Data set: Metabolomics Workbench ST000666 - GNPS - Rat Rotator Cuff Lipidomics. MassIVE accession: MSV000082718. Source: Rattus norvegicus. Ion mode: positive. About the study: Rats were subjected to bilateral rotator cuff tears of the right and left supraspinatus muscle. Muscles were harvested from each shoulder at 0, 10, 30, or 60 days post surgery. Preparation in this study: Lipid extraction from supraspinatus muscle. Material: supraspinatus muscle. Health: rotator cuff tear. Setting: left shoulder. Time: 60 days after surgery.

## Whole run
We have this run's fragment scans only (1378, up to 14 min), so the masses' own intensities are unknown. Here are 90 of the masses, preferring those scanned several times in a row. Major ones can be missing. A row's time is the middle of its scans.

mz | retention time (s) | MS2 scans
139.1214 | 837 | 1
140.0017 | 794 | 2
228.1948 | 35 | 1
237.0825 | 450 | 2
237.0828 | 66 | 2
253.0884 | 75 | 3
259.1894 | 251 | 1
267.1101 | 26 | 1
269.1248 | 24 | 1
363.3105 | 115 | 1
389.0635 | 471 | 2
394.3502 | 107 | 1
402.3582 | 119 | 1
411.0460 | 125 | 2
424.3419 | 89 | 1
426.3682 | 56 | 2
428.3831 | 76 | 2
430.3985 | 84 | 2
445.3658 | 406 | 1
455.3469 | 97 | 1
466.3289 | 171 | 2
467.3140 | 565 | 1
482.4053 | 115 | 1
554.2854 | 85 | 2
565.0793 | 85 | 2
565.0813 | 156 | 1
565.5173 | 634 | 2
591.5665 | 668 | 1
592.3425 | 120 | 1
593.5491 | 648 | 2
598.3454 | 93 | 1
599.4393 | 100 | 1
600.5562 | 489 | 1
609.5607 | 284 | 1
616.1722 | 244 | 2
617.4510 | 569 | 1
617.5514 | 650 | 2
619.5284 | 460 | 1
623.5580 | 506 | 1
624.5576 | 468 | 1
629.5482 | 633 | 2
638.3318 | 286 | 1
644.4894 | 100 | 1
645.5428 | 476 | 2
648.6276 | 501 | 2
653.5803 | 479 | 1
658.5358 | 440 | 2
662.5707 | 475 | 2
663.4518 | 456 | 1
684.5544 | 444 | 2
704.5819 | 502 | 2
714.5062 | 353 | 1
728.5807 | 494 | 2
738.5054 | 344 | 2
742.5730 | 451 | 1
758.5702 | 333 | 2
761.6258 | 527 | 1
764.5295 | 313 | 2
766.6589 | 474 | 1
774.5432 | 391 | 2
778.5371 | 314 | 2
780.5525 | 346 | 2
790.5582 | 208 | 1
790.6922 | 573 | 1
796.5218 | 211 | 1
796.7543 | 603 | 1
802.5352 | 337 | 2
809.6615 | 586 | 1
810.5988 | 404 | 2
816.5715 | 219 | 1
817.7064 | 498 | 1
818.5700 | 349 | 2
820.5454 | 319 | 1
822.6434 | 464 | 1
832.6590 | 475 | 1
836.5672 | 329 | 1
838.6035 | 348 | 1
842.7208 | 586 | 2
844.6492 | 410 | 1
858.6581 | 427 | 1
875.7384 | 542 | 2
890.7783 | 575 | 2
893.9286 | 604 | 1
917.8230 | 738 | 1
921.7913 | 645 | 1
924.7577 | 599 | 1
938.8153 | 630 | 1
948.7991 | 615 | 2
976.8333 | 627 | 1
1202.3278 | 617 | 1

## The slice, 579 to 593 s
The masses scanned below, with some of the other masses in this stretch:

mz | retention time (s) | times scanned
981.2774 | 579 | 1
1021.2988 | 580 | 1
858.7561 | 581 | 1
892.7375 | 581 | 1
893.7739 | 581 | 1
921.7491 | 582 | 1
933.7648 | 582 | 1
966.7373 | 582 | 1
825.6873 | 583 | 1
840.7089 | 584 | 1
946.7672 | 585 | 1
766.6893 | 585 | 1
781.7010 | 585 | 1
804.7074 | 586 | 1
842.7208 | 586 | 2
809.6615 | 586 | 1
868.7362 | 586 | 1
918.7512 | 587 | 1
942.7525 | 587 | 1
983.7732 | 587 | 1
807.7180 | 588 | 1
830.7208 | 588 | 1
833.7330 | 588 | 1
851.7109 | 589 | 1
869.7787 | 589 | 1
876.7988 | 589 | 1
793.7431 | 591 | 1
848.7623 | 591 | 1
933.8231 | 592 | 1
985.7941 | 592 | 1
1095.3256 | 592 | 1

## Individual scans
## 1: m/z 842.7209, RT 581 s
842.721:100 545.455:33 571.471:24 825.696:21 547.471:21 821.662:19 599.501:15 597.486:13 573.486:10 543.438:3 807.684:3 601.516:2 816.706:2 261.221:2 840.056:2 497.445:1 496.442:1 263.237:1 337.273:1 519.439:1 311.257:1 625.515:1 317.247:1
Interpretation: triacylglycerol; TG 50:5; C53H92O6; [M+NH4]+.
Peaks: m/z 842.721 C53H96NO6+ precursor | m/z 825.696 C53H93O6+ loss of NH3 | m/z 816.706 C51H94NO6+ loss of C2H2 | m/z 807.684 C53H91O5+ loss of H2O + NH3 | m/z 601.516 C39H69O4+ | m/z 599.501 C39H67O4+ | m/z 597.486 C39H65O4+ | m/z 573.486 C37H65O4+ | m/z 571.471 C37H63O4+ | m/z 547.471 C35H63O4+ | m/z 545.455 C35H61O4+ | m/z 543.438 C35H59O4+ | m/z 261.221 C18H29O+

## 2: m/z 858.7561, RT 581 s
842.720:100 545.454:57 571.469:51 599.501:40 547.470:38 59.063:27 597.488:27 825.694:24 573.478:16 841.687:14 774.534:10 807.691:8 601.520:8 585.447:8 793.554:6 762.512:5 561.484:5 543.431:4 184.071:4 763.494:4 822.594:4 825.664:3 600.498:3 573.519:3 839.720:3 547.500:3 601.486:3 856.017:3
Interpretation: The ion is C54H100NO6+. Estimated probability 0.93. Class: Glycerolipids.
Peaks: m/z 842.720 C53H96NO6+ loss of CH4 | m/z 601.520 C39H69O4+ | m/z 599.501 C39H67O4+ | m/z 573.478 C36H63NO4+• | m/z 571.469 C37H63O4+ | m/z 547.470 C35H63O4+ | m/z 545.454 C35H61O4+

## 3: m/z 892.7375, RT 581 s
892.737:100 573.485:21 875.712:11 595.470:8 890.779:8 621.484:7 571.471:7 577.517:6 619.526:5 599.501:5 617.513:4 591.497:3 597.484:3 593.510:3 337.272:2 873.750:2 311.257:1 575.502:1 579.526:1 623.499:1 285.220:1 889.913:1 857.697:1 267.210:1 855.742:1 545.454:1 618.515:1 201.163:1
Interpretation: [M+NH4]+ of TG 54:8, C57H94O6 (rule-based lipid annotation).
Peaks: m/z 892.737 C57H98NO6+ precursor | m/z 875.712 C57H95O6+ loss of NH3 | m/z 857.697 C57H93O5+ loss of H2O + NH3 | m/z 621.484 C41H65O4+ | m/z 617.513 C39H69O5+ | m/z 599.501 C39H67O4+ | m/z 595.470 C39H63O4+ | m/z 591.497 C37H67O5+ | m/z 577.517 C37H69O4+ | m/z 575.502 C37H67O4+ | m/z 573.485 C37H65O4+ | m/z 571.471 C37H63O4+ | m/z 337.272 C21H37O3+ | m/z 311.257 C19H35O3+ | m/z 285.220 C20H29O+ | m/z 267.210 C20H27+

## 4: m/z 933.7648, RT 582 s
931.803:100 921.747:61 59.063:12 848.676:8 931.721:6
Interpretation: The ion is C59H101N2O6+. Another ion of the same compound would help confirm this.

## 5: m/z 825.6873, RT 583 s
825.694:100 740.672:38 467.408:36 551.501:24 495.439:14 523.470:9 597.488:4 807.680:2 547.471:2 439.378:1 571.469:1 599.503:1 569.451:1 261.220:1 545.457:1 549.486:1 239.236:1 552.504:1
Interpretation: Ion formula probably C51H94NaO6+.
Peaks: m/z 825.694 C51H94NaO6+ precursor | m/z 807.680 C51H92NaO5+ loss of H2O | m/z 740.672 C49H88O4+• | m/z 597.488 C37H66NaO4+

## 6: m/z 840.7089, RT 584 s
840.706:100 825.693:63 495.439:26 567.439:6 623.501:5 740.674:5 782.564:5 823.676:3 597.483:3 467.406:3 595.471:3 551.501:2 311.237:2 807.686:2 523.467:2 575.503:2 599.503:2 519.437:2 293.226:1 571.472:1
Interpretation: [M+NH4]+ of TG 50:6, C53H90O6 (rule-based lipid annotation). Sum composition; the individual chains are not resolved.
Peaks: m/z 840.706 C53H94NO6+ precursor | m/z 823.676 C53H91O6+ loss of NH3 | m/z 623.501 C41H67O4+ | m/z 595.471 C39H63O4+ | m/z 567.439 C37H59O4+ | m/z 495.439 C31H59O4+

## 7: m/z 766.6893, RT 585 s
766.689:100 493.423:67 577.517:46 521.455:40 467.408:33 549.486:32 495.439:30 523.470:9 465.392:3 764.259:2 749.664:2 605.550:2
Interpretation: Lipid: TG 44:1 (C47H88O6, [M+NH4]+).
Peaks: m/z 766.689 C47H92NO6+ precursor | m/z 577.517 C37H69O4+ loss of C10H23NO2 | m/z 549.486 C35H65O4+ | m/z 523.470 C33H63O4+ | m/z 521.455 C33H61O4+ | m/z 495.439 C31H59O4+ | m/z 493.423 C31H57O4+ | m/z 467.408 C29H55O4+

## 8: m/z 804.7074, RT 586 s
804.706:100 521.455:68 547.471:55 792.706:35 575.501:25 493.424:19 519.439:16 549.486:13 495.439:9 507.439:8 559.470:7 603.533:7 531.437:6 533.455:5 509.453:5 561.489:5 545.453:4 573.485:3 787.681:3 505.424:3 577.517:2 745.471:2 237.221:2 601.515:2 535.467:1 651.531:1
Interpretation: The ion is C50H94NO6+. Estimated probability 0.99. Class: Glycerolipids.
Peaks: m/z 804.706 C50H94NO6+ precursor | m/z 787.681 C50H91O6+ loss of NH3 | m/z 603.533 C39H71O4+ | m/z 575.501 C37H67O4+ | m/z 573.485 C37H65O4+ | m/z 561.489 C36H65O4+ | m/z 559.470 C36H63O4+ | m/z 549.486 C35H65O4+ | m/z 547.471 C35H63O4+ | m/z 545.453 C35H61O4+ | m/z 533.455 C34H61O4+ | m/z 521.455 C33H61O4+ | m/z 519.439 C33H59O4+ | m/z 509.453 C32H61O4+ | m/z 507.439 C32H59O4+ | m/z 505.424 C32H57O4+ | m/z 495.439 C31H59O4+ | m/z 493.424 C31H57O4+

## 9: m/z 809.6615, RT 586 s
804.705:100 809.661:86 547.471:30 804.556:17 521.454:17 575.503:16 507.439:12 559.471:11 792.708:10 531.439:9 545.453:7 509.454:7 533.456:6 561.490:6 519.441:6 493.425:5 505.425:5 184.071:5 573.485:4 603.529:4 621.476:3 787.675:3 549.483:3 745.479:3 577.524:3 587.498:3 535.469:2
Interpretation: Ion formula probably C50H90NaO6+. Another ion of the same compound would help confirm this.

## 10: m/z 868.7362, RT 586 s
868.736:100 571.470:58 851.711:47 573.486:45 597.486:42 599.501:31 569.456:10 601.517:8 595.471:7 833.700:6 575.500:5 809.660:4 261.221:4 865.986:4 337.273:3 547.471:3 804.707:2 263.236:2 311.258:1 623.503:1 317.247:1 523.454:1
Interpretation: [M+NH4]+ of TG 52:6, C55H94O6 (rule-based lipid annotation).
Peaks: m/z 868.736 C55H98NO6+ precursor | m/z 851.711 C55H95O6+ loss of NH3 | m/z 833.700 C55H93O5+ loss of H2O + NH3 | m/z 601.517 C39H69O4+ | m/z 599.501 C39H67O4+ | m/z 597.486 C39H65O4+ | m/z 595.471 C39H63O4+ | m/z 575.500 C37H67O4+ | m/z 573.486 C37H65O4+ | m/z 571.470 C37H63O4+ | m/z 569.456 C37H61O4+ | m/z 547.471 C35H63O4+ | m/z 337.273 C21H37O3+ | m/z 261.221 C18H29O+

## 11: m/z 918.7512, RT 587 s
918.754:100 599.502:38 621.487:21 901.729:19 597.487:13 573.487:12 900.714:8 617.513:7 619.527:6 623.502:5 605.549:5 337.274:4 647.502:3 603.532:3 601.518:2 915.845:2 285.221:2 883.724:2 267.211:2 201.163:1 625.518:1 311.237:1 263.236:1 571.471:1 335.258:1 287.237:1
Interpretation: Lipid: TG 56:9 (C59H96O6, [M+NH4]+).
Peaks: m/z 918.754 C59H100NO6+ precursor | m/z 901.729 C59H97O6+ loss of NH3 | m/z 883.724 C59H95O5+ loss of H2O + NH3 | m/z 647.502 C43H67O4+ | m/z 623.502 C41H67O4+ | m/z 621.487 C41H65O4+ | m/z 619.527 C39H71O5+ | m/z 617.513 C39H69O5+ | m/z 605.549 C39H73O4+ | m/z 603.532 C39H71O4+ | m/z 601.518 C39H69O4+ | m/z 599.502 C39H67O4+ | m/z 597.487 C39H65O4+ | m/z 573.487 C37H65O4+ | m/z 337.274 C21H37O3+ | m/z 285.221 C20H29O+ | m/z 267.211 C20H27+

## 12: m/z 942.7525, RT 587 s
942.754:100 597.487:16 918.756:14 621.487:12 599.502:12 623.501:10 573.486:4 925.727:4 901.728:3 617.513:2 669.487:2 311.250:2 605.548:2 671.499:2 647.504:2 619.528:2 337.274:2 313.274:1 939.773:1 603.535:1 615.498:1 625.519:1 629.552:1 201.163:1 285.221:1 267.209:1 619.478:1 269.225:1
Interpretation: The ion is C61H100NO6+. Estimated probability 0.97. Class: Glycerolipids.
Peaks: m/z 942.754 C61H100NO6+ precursor | m/z 925.727 C61H97O6+ loss of NH3 | m/z 901.728 C59H97O6+ loss of C2H3N | m/z 669.487 C45H65O4+ | m/z 647.504 C43H67O4+ | m/z 629.552 C41H73O4+ | m/z 625.519 C41H69O4+ | m/z 623.501 C41H67O4+ | m/z 621.487 C41H65O4+ | m/z 617.513 C39H69O5+ | m/z 615.498 C39H67O5+ | m/z 605.548 C39H73O4+ | m/z 603.535 C39H71O4+ | m/z 599.502 C39H67O4+ | m/z 597.487 C39H65O4+ | m/z 573.486 C37H65O4+ | m/z 337.274 C21H37O3+ | m/z 313.274 C19H37O3+ | m/z 285.221 C20H29O+ | m/z 269.225 C20H29+ | m/z 267.209 C20H27+ | m/z 201.163 C15H21+

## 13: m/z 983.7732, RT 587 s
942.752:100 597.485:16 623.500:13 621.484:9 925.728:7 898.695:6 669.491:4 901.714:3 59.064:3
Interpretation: Ion formula probably C63H103N2O6+. Another ion of the same compound would help confirm this. Estimated probability 0.51.
Peaks: m/z 942.752 C61H100NO6+ loss of C2H3N | m/z 925.728 C61H97O6+ loss of C2H6N2 | m/z 898.695 C58H92NO6+ loss of C5H11N | m/z 621.484 C36H65N2O6+

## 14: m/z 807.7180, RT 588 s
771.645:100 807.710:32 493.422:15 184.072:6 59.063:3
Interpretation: Ion formula probably C49H95N2O6+. Another ion of the same compound would help confirm this. Much of the strong signal is not assigned to this ion.

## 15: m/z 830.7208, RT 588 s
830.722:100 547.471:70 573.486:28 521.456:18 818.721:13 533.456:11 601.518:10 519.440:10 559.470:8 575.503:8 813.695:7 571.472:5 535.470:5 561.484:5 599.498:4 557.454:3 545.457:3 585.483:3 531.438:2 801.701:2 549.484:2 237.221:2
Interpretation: Lipid: TG 49:4 (C52H92O6, [M+NH4]+).
Peaks: m/z 830.722 C52H96NO6+ precursor | m/z 813.695 C52H93O6+ loss of NH3 | m/z 601.518 C39H69O4+ | m/z 575.503 C37H67O4+ | m/z 573.486 C37H65O4+ | m/z 571.472 C37H63O4+ | m/z 559.470 C36H63O4+ | m/z 557.454 C36H61O4+ | m/z 547.471 C35H63O4+ | m/z 545.457 C35H61O4+ | m/z 535.470 C34H63O4+ | m/z 533.456 C34H61O4+ | m/z 521.456 C33H61O4+ | m/z 519.440 C33H59O4+

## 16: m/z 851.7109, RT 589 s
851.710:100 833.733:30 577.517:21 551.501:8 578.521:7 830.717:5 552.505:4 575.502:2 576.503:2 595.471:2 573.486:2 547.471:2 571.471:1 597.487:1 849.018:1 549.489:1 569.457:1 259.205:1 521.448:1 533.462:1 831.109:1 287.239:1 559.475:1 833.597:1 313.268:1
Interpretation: Appears at about the same time as scan 10, and the two masses fit one molecule, C55H94O6, as [M+NH4]+ there and [M+H]+ here. The ion is then C55H95O6+.

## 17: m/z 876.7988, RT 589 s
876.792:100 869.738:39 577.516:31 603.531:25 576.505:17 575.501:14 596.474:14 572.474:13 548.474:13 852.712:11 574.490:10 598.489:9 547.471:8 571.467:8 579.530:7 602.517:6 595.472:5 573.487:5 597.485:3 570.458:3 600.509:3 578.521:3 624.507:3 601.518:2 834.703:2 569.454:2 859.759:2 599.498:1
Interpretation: [M+NH4]+ of TG 52:2, C55H102O6 (rule-based lipid annotation).
Peaks: m/z 876.792 C55H106NO6+ precursor | m/z 577.516 C37H69O4+ | m/z 575.501 C37H67O4+ | m/z 547.471 C35H63O4+

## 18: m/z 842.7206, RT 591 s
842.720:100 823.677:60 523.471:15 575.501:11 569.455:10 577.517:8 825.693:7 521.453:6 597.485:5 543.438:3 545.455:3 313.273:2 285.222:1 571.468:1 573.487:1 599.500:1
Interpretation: Level 3: TG 50:5 | C53H92O6 | [M+NH4]+.
Peaks: m/z 842.720 C53H96NO6+ precursor | m/z 825.693 C53H93O6+ loss of NH3 | m/z 597.485 C39H65O4+ | m/z 577.517 C37H69O4+ | m/z 575.501 C37H67O4+ | m/z 569.455 C37H61O4+ | m/z 545.455 C35H61O4+ | m/z 523.471 C33H63O4+

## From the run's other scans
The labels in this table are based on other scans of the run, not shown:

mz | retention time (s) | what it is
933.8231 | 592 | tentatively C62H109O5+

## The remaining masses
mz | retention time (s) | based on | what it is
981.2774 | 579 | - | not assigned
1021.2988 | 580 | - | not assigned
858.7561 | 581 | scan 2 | C54H100NO6+
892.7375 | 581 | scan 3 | TG 54:8, C57H94O6 [M+NH4]+
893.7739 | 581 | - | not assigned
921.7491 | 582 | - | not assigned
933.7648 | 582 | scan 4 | probably C59H101N2O6+
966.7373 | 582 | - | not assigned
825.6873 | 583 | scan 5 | tentatively C51H94NaO6+
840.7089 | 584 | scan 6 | TG 50:6, C53H90O6 [M+NH4]+
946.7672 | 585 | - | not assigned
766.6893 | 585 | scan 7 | TG 44:1, C47H88O6 [M+NH4]+
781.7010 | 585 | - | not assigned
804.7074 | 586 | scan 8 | C50H94NO6+
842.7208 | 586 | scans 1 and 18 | TG 50:5, C53H92O6 [M+NH4]+
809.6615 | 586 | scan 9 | tentatively C50H90NaO6+
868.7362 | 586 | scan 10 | TG 52:6, C55H94O6 [M+NH4]+
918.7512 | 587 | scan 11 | TG 56:9, C59H96O6 [M+NH4]+
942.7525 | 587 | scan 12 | C61H100NO6+
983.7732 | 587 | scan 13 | tentatively C63H103N2O6+
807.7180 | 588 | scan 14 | tentatively C49H95N2O6+ (the spectrum may be mixed)
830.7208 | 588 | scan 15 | TG 49:4, C52H92O6 [M+NH4]+
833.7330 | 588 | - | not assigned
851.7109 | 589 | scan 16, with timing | probably [M+H]+ of the molecule that gives 868.7362 (TG 52:6)
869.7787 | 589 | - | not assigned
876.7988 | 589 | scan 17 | TG 52:2, C55H102O6 [M+NH4]+
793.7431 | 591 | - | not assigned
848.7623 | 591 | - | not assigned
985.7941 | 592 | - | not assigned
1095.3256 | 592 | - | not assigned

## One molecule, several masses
- At 586 s, 2 masses probably come from one molecule, TG 52:6 (C55H94O6): 868.7362 [M+NH4]+ and 851.7109 [M+H]+.